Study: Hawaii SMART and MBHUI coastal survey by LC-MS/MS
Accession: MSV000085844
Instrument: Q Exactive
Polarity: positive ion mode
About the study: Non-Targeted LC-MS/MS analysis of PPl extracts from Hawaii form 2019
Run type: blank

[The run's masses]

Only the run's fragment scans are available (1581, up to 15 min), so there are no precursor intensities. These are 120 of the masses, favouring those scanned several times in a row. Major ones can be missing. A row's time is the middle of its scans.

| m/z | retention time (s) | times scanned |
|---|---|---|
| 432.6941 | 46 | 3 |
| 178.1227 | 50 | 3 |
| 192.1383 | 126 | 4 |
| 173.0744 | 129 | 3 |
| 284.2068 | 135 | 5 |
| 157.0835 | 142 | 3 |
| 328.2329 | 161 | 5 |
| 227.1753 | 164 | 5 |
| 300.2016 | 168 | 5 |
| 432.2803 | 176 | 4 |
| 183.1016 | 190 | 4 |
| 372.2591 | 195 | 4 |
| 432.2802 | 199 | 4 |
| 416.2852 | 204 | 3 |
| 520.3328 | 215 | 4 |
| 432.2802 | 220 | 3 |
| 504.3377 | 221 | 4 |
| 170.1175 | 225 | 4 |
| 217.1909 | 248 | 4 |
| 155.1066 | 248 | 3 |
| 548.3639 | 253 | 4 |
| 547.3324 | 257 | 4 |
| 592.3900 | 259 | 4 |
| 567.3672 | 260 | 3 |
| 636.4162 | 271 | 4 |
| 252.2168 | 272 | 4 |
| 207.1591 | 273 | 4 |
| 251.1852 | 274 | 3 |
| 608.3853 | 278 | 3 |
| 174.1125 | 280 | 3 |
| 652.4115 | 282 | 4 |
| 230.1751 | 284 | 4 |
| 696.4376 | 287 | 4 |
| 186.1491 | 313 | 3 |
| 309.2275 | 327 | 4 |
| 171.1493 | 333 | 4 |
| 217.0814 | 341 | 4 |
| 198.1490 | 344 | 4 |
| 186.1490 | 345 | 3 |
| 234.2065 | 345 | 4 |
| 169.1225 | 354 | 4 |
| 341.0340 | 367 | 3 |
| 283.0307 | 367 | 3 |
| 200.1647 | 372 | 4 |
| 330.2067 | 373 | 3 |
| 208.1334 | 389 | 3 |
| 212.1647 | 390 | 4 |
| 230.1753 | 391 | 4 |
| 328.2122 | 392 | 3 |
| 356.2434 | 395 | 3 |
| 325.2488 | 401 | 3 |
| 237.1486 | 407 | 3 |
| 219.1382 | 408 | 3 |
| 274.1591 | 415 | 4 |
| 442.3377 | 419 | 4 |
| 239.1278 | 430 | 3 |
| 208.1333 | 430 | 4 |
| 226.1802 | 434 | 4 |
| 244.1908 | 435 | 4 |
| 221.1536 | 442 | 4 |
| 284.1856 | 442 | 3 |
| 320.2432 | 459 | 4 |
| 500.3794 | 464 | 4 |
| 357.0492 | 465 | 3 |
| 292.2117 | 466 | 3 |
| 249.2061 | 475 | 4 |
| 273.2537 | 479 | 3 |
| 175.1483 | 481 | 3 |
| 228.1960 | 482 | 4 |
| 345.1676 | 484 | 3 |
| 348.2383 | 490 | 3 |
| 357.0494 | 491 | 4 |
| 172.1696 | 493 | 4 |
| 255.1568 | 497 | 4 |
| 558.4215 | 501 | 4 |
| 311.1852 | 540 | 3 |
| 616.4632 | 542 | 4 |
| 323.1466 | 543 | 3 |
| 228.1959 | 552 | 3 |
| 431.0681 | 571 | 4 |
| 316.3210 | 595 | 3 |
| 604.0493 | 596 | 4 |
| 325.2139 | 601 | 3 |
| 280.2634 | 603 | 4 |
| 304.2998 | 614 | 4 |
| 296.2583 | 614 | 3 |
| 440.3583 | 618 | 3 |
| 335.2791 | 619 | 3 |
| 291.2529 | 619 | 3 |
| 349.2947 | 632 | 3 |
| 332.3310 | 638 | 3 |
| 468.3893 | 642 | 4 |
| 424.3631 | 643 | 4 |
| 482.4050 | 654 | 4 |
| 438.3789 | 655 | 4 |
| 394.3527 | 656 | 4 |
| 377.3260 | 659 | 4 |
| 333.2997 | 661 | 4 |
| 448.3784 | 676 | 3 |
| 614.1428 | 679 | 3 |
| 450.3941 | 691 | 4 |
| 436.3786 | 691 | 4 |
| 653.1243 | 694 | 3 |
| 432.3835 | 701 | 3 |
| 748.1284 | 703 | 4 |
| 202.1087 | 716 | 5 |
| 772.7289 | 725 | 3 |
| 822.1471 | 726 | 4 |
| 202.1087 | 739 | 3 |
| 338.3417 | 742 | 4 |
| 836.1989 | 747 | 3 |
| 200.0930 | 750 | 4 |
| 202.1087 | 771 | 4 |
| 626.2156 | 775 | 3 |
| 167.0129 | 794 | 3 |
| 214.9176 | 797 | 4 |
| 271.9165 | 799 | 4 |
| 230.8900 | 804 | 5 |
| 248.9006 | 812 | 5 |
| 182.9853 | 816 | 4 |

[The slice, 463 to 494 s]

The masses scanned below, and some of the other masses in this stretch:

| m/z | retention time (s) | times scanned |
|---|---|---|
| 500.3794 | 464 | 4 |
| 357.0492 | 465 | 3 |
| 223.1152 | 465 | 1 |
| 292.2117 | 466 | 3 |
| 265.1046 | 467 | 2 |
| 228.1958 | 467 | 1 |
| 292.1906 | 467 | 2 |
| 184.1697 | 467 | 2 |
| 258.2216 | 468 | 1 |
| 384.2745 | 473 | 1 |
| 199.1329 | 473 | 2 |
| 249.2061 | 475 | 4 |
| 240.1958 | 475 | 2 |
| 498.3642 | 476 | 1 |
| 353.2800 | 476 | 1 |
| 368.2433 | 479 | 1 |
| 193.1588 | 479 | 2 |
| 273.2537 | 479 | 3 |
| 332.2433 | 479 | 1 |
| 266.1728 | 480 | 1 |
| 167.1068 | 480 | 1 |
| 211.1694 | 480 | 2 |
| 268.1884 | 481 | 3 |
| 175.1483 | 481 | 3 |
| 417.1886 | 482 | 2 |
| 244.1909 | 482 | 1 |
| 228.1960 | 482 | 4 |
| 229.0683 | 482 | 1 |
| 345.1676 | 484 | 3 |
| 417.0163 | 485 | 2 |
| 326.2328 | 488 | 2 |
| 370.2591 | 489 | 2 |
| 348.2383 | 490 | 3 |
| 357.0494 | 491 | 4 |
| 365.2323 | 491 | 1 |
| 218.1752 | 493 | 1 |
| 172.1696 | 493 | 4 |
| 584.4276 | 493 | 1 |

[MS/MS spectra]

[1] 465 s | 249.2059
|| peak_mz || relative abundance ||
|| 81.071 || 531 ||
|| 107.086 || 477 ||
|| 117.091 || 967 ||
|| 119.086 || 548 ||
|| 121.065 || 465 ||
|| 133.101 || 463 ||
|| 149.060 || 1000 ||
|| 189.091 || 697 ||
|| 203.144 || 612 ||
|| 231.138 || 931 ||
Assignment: Likely formula C13H28O4 ([M+H]+, ion C13H29O4+).

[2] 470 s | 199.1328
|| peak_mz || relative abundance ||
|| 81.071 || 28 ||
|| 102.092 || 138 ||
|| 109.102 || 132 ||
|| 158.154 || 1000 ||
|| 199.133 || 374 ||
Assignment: Ion formula C11H19O3+; adduct and structure open. This scan alone may not settle the call. Some main peaks are unassigned, so the spectrum may be mixed.

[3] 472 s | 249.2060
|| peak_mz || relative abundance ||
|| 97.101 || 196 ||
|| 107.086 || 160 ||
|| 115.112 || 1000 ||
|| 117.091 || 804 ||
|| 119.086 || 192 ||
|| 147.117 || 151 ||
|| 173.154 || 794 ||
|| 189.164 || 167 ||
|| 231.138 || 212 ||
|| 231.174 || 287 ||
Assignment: Likely formula C13H28O4 ([M+H]+, ion C13H29O4+). Likely class: Organooxygen compounds.
Assigned peaks:
- 97.101: C7H13+
- 107.086: C8H11+
- 115.112: C7H15O+
- 117.091: C6H13O2+
- 119.086: C9H11+
- 147.117: C11H15+
- 173.154: C10H21O2+ (C3H8O2 lost)

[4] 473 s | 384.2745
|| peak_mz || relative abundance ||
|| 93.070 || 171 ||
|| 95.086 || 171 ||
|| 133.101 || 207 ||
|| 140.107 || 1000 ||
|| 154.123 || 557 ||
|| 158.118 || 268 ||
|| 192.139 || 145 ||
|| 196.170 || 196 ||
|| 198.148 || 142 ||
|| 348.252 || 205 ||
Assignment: Likely formula C21H37NO5 ([M+H]+, ion C21H38NO5+).
Assigned peaks:
- 93.070: C7H9+
- 95.086: C7H11+
- 133.101: C10H13+
- 140.107: C8H14NO+
- 154.123: C9H16NO+
- 158.118: C8H16NO2+
- 192.139: C12H18NO+
- 196.170: C12H22NO+

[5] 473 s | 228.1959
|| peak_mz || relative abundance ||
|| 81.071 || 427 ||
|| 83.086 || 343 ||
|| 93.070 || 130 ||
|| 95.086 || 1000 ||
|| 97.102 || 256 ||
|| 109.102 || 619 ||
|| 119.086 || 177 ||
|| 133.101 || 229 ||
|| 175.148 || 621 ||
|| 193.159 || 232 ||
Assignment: Ion formula C13H26NO2+; adduct and structure open. Likely class: Fatty Acyls.
Assigned peaks:
- 81.071: C6H9+
- 83.086: C6H11+
- 93.070: C7H9+
- 95.086: C7H11+
- 97.102: C7H13+
- 109.102: C8H13+
- 119.086: C9H11+
- 133.101: C10H13+
- 175.148: C13H19+ (2 H2O + NH3 lost)
- 193.159: C13H21O+ (H2O + NH3 lost)

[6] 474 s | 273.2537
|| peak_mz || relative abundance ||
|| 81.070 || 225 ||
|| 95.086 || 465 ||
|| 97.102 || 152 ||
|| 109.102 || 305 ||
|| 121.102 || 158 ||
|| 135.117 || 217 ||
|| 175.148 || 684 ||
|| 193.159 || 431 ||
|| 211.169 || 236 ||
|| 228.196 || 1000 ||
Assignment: Precursor loses C2H7N to 228.196. Small ions: 97.102 C7H13+. Formula candidates: C15H33N2O2+ 0.24. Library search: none.

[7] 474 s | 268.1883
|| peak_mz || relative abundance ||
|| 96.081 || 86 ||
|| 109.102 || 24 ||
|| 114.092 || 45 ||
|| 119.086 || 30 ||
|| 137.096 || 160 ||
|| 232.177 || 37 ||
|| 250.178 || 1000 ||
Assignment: Precursor loses H2O to 250.178. Formula candidates: C13H27NNaO3+ 0.51. Top candidate: [M+Na]+ of C13H27NO3. Assuming C13H27NNaO3+: peaks explained: 250.178 C13H25NNaO2+, 137.096 C9H13O+, 114.092 C6H12NO+, 96.081 C6H10N+. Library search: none.

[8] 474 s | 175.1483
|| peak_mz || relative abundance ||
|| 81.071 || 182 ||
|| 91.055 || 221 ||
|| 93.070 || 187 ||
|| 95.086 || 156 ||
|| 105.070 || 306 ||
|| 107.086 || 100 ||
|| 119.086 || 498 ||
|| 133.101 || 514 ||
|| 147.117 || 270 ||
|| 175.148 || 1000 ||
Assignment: Ion formula C13H19+; adduct and structure open. May be an in-source fragment.
Assigned peaks:
- 81.071: C6H9+ (C7H10 lost)
- 91.055: C7H7+ (C6H12 lost)
- 93.070: C7H9+ (C6H10 lost)
- 95.086: C7H11+ (C6H8 lost)
- 105.070: C8H9+ (C5H10 lost)
- 107.086: C8H11+ (C5H8 lost)
- 119.086: C9H11+ (C4H8 lost)
- 133.101: C10H13+ (C3H6 lost)
- 147.117: C11H15+ (C2H4 lost)
- 175.148: C13H19+ precursor

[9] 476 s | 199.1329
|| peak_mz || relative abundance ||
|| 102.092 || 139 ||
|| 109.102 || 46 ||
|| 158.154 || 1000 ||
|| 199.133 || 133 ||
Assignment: Ion formula C11H19O3+; adduct and structure open. This scan alone may not settle the call. Some main peaks are unassigned, so the spectrum may be mixed.

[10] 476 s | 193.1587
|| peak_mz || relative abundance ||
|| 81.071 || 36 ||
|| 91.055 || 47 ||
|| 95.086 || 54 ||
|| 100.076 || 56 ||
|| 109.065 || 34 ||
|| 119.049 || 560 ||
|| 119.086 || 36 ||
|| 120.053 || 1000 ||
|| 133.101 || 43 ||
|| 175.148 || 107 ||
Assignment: Ion formula C13H21O+; adduct and structure open. May be an in-source fragment. Some main peaks are unassigned, so the spectrum may be mixed.

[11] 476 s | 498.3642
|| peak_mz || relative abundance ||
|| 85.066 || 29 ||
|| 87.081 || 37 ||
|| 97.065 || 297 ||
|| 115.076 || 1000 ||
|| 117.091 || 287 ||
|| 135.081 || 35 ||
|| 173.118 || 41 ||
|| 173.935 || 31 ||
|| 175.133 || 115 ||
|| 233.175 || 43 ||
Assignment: Likely formula C24H48O9 ([M+NH4]+, ion C24H52NO9+).
Assigned peaks:
- 97.065: C6H9O+
- 115.076: C6H11O2+
- 117.091: C6H13O2+
- 173.118: C9H17O3+
- 175.133: C9H19O3+
- 233.175: C12H25O4+

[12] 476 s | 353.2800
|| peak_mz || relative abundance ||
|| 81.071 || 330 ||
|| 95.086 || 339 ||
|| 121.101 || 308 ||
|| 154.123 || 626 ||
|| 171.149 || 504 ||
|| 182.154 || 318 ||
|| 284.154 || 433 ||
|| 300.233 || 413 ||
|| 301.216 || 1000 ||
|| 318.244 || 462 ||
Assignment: Precursor loses H2O + NH3 to 318.244. Small ions: 121.101 C9H13+, 95.086 C7H11+, 81.071 C6H9+. No confident formula. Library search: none.

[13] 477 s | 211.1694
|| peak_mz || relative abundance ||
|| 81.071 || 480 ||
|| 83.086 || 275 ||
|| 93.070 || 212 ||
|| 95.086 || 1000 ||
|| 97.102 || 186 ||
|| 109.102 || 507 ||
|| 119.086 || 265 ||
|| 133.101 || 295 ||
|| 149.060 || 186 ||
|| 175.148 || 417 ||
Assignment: Ion formula C13H23O2+; adduct and structure open.
Assigned peaks:
- 81.071: C6H9+
- 83.086: C6H11+
- 93.070: C7H9+
- 95.086: C7H11+
- 97.102: C7H13+
- 109.102: C8H13+
- 133.101: C10H13+
- 175.148: C13H19+ (2 H2O lost)

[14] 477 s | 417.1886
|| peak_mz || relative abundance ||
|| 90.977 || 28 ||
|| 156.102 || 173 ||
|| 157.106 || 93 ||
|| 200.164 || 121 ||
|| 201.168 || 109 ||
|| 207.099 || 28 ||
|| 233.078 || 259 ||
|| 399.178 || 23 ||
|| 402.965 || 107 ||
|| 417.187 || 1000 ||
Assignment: No confident formula. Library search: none.

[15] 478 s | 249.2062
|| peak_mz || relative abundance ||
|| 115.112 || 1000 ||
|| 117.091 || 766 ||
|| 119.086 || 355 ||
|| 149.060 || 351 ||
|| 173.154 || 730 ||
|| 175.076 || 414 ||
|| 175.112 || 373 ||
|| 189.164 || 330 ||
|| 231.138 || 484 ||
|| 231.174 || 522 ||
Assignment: Likely formula C13H28O4 ([M+H]+, ion C13H29O4+). Likely class: Organooxygen compounds.
Assigned peaks:
- 115.112: C7H15O+
- 117.091: C6H13O2+
- 119.086: C9H11+
- 173.154: C10H21O2+ (C3H8O2 lost)

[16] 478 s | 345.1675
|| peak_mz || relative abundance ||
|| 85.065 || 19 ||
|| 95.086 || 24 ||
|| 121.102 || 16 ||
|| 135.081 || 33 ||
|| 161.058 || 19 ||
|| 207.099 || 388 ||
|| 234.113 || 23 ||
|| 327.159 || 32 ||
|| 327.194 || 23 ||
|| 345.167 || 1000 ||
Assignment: Likely formula C18H26O5 ([M+Na]+, ion C18H26NaO5+).
Assigned peaks:
- 85.065: C5H9O+
- 95.086: C7H11+
- 121.102: C9H13+
- 135.081: C9H11O+
- 161.058: C8H10NaO2+
- 207.099: C10H16NaO3+
- 327.159: C18H24NaO4+ (H2O lost)
- 345.167: C18H26NaO5+ precursor

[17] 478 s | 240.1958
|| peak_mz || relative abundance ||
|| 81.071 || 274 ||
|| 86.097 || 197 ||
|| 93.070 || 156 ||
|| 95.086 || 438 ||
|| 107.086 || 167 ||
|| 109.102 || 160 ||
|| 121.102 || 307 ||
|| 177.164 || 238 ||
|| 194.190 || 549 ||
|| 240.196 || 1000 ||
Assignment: Ion formula C14H26NO2+; adduct and structure open.
Chance of each structure:
- 14-amino-14-oxotetradecanoic acid, NC(=O)CCCCCCCCCCCCC(=O)O as [M+H-H2O]+ (in silico) (0.11)
- azacyclopentadecane-2,15-dione, O=C1CCCCCCCCCCCCC(=O)N1 as [M+H]+ (0.09)
- 13-cyanotridecanoic acid, N#CCCCCCCCCCCCCC(=O)O as [M+H]+ (0.05)
- other (0.75)
Assigned peaks:
- 81.071: C6H9+
- 86.097: C5H12N+
- 93.070: C7H9+
- 95.086: C7H11+
- 107.086: C8H11+
- 109.102: C8H13+
- 121.102: C9H13+
- 177.164: C13H21+ (CH5NO2 lost)
- 194.190: C13H24N+ (CH2O2 lost)
- 240.196: C14H26NO2+ precursor

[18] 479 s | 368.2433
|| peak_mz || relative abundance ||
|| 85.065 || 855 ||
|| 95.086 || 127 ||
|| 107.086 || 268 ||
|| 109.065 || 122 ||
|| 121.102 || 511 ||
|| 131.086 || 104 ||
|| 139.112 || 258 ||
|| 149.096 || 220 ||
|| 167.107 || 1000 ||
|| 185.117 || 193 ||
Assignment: Likely formula C20H30O5 ([M+NH4]+, ion C20H34NO5+).
Assigned peaks:
- 85.065: C5H9O+
- 95.086: C7H11+
- 107.086: C8H11+
- 109.065: C7H9O+
- 121.102: C9H13+
- 131.086: C10H11+
- 139.112: C9H15O+
- 149.096: C10H13O+
- 167.107: C10H15O2+
- 185.117: C10H17O3+

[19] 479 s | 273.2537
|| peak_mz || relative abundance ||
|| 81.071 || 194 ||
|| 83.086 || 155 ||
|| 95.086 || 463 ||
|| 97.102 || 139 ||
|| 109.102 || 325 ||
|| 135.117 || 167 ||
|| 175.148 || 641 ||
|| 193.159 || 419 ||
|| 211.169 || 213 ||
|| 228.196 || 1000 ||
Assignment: Precursor loses C2H7N to 228.196. Small ions: 109.102 C8H13+, 97.102 C7H13+, 83.086 C6H11+. Formula candidates: C15H33N2O2+ 0.32. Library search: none.

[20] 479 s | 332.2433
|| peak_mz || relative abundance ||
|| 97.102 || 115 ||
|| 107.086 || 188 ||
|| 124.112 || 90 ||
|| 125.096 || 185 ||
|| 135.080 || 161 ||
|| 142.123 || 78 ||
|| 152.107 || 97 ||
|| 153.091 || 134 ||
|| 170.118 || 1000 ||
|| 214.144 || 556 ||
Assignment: Likely formula C17H33NO5 ([M+H]+, ion C17H34NO5+). Likely class: Fatty Acyls.
Chance of each structure for C17H33NO5 [M+H]+:
- CCCCOCCOCCOC(=O)CCCCCCCC(N)=O (in silico) (0.21)
- other (0.79)
Assigned peaks:
- 97.102: C7H13+
- 107.086: C8H11+
- 124.112: C8H14N+
- 125.096: C8H13O+
- 135.080: C9H11O+
- 142.123: C8H16NO+
- 152.107: C9H14NO+
- 153.091: C9H13O2+
- 170.118: C9H16NO2+
- 214.144: C11H20NO3+

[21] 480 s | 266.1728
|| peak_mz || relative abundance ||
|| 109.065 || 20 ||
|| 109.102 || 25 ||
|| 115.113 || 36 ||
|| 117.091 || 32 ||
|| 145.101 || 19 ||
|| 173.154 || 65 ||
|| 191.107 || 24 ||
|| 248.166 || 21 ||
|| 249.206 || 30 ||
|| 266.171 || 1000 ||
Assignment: Small ions: 115.113 C7H15O+, 109.102 C8H13+. No confident formula. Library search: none.

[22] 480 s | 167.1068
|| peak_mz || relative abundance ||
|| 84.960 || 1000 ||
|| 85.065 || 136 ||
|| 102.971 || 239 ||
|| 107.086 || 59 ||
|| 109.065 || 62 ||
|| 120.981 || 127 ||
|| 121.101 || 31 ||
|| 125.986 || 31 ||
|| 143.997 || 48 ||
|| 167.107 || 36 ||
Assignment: Likely formula C10H14O2 ([M+H]+, ion C10H15O2+). Some main peaks are unassigned, so the spectrum may be mixed.

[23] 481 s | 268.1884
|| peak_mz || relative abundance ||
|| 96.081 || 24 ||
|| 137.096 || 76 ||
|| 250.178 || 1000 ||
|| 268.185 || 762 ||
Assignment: Precursor loses H2O to 250.178. Formula candidates: C13H27NNaO3+ 0.44. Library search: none.

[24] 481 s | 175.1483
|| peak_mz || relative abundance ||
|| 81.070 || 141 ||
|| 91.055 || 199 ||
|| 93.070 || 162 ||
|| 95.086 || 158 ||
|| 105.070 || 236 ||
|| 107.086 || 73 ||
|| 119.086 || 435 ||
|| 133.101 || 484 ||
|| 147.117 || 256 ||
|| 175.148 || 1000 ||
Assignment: Ion formula C13H19+; adduct and structure open. May be an in-source fragment.
Assigned peaks:
- 81.070: C6H9+ (C7H10 lost)
- 91.055: C7H7+ (C6H12 lost)
- 93.070: C7H9+ (C6H10 lost)
- 95.086: C7H11+ (C6H8 lost)
- 105.070: C8H9+ (C5H10 lost)
- 107.086: C8H11+ (C5H8 lost)
- 119.086: C9H11+ (C4H8 lost)
- 133.101: C10H13+ (C3H6 lost)
- 147.117: C11H15+ (C2H4 lost)
- 175.148: C13H19+ precursor

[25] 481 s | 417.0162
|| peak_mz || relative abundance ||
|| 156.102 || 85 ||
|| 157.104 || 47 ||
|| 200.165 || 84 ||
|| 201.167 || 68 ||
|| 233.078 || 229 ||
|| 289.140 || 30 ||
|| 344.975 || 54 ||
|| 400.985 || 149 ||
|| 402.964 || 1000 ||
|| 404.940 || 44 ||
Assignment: Likely inorganic or metal-containing ion.

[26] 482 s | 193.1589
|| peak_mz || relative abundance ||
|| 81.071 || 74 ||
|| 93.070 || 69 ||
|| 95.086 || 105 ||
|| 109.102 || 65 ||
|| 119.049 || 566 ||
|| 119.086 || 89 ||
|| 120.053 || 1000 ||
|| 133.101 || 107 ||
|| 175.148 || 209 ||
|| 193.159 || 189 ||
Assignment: Ion formula C13H21O+; adduct and structure open. May be an in-source fragment.

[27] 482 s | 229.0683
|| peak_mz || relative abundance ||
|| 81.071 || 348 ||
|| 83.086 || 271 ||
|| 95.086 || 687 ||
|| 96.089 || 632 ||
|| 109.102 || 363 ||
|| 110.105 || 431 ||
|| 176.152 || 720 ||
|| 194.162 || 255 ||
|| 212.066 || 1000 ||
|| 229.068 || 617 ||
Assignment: Tentative composition C14H13OS+.

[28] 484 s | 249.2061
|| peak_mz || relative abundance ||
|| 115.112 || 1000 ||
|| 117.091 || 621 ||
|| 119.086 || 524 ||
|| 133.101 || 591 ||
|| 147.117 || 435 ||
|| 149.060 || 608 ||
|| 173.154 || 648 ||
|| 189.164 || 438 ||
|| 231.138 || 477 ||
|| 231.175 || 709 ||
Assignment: Likely formula C13H28O4 ([M+H]+, ion C13H29O4+).

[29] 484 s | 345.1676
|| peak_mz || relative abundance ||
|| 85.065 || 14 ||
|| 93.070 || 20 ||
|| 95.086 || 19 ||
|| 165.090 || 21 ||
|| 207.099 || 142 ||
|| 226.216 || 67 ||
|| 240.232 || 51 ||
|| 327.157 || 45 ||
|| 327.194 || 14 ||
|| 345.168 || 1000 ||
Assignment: Likely formula C18H26O5 ([M+Na]+, ion C18H26NaO5+).
Assigned peaks:
- 85.065: C5H9O+
- 93.070: C7H9+
- 95.086: C7H11+
- 165.090: C8H14NaO2+
- 207.099: C10H16NaO3+
- 327.157: C18H24NaO4+ (H2O lost)
- 345.168: C18H26NaO5+ precursor

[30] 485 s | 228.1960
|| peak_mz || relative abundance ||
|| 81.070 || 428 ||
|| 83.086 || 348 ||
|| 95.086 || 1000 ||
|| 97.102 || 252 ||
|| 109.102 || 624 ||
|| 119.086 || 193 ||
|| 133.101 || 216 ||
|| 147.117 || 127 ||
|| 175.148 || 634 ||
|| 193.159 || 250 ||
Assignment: Ion formula C13H26NO2+; adduct and structure open. Likely class: Fatty Acyls.
Assigned peaks:
- 81.070: C6H9+
- 83.086: C6H11+
- 95.086: C7H11+
- 97.102: C7H13+
- 109.102: C8H13+
- 119.086: C9H11+
- 133.101: C10H13+
- 147.117: C11H15+
- 175.148: C13H19+ (2 H2O + NH3 lost)
- 193.159: C13H21O+ (H2O + NH3 lost)

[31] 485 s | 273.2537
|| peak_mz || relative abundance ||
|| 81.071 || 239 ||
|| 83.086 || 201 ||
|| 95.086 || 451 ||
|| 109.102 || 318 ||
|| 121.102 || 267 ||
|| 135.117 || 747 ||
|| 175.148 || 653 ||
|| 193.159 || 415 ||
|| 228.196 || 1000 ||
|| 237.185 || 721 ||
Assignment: Precursor loses C2H7N to 228.196. Small ions: 109.102 C8H13+, 83.086 C6H11+. No confident formula. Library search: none.

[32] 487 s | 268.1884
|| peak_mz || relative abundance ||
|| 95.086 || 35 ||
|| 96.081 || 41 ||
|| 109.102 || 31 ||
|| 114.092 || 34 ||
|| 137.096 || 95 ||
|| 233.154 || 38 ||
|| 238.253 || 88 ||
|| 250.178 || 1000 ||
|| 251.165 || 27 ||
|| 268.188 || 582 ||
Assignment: Precursor loses H2O to 250.178. Formula candidates: C13H27NNaO3+ 0.29. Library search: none.

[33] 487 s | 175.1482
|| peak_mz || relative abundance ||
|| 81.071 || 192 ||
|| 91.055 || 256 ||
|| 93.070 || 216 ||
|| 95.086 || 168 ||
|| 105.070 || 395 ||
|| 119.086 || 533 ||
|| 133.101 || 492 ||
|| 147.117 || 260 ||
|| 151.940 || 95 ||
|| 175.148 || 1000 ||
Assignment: Ion formula C13H19+; adduct and structure open. May be an in-source fragment.
Assigned peaks:
- 81.071: C6H9+ (C7H10 lost)
- 91.055: C7H7+ (C6H12 lost)
- 93.070: C7H9+ (C6H10 lost)
- 95.086: C7H11+ (C6H8 lost)
- 105.070: C8H9+ (C5H10 lost)
- 119.086: C9H11+ (C4H8 lost)
- 133.101: C10H13+ (C3H6 lost)
- 147.117: C11H15+ (C2H4 lost)
- 175.148: C13H19+ precursor

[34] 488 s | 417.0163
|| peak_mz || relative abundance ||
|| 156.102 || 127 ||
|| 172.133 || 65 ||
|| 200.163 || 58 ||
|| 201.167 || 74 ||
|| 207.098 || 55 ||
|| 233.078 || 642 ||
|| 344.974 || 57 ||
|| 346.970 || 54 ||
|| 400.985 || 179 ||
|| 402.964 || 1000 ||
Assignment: Likely inorganic or metal-containing ion.

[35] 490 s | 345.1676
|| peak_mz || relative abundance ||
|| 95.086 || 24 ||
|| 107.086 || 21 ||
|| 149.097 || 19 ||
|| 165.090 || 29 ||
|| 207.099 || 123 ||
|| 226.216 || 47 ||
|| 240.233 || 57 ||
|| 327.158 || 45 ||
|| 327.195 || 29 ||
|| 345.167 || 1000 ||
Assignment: Likely formula C18H26O5 ([M+Na]+, ion C18H26NaO5+).
Assigned peaks:
- 95.086: C7H11+
- 107.086: C8H11+
- 149.097: C10H13O+
- 165.090: C8H14NaO2+
- 207.099: C10H16NaO3+
- 327.158: C18H24NaO4+ (H2O lost)
- 345.167: C18H26NaO5+ precursor

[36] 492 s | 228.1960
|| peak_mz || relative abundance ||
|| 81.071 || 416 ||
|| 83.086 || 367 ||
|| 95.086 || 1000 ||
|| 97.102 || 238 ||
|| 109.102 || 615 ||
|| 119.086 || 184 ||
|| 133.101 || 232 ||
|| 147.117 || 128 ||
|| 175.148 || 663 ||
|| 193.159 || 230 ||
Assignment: Ion formula C13H26NO2+; adduct and structure open. Likely class: Fatty Acyls.
Assigned peaks:
- 81.071: C6H9+
- 83.086: C6H11+
- 95.086: C7H11+
- 97.102: C7H13+
- 109.102: C8H13+
- 119.086: C9H11+
- 133.101: C10H13+
- 147.117: C11H15+
- 175.148: C13H19+ (2 H2O + NH3 lost)
- 193.159: C13H21O+ (H2O + NH3 lost)

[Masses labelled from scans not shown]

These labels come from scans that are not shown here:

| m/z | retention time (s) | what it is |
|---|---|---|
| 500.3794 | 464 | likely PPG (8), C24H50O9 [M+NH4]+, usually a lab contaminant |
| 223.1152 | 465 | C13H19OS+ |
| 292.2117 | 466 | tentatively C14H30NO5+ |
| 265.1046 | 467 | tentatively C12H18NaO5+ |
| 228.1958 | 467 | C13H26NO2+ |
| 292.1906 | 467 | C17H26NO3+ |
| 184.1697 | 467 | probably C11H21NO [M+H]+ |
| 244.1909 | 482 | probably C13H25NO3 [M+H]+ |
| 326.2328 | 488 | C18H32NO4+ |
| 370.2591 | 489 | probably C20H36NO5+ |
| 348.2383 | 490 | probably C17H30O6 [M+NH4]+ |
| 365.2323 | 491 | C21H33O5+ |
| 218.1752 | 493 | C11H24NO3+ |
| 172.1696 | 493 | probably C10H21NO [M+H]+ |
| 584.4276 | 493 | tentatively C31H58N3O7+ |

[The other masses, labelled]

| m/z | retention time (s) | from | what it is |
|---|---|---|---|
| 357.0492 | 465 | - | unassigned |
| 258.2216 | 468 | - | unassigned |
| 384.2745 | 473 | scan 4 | probably C21H37NO5 [M+H]+ |
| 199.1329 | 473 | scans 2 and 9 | probably C11H19O3+ (the spectrum may be mixed) |
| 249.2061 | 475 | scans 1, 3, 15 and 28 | probably C13H28O4 [M+H]+ |
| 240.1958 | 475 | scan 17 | C14H26NO2+ |
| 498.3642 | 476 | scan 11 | probably C24H48O9 [M+NH4]+ |
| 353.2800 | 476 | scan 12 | unassigned |
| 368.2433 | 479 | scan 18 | probably C20H30O5 [M+NH4]+ |
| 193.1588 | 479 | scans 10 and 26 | probably C13H21O+ (the spectrum may be mixed) |
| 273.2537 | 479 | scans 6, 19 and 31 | unassigned |
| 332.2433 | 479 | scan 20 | probably C17H33NO5 [M+H]+ |
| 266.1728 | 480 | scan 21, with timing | probably [M+Na]+ of the molecule that gives 244.1909 (C13H25NO3) |
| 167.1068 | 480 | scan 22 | probably C10H14O2 [M+H]+ (the spectrum may be mixed) |
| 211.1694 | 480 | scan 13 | C13H23O2+ |
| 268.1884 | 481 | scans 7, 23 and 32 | unassigned |
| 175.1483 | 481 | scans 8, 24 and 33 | C13H19+ |
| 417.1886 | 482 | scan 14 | unassigned |
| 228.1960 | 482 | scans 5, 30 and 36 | C13H26NO2+ |
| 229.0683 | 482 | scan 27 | tentatively C14H13OS+ |
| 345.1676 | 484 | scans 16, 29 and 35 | probably C18H26O5 [M+Na]+ |
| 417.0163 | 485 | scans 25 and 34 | probably an inorganic or metal-containing ion |
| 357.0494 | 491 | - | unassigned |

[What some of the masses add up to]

- At 482 s, 2 masses probably come from one molecule, C13H25NO3: 244.1909 [M+H]+ and 266.1728 [M+Na]+.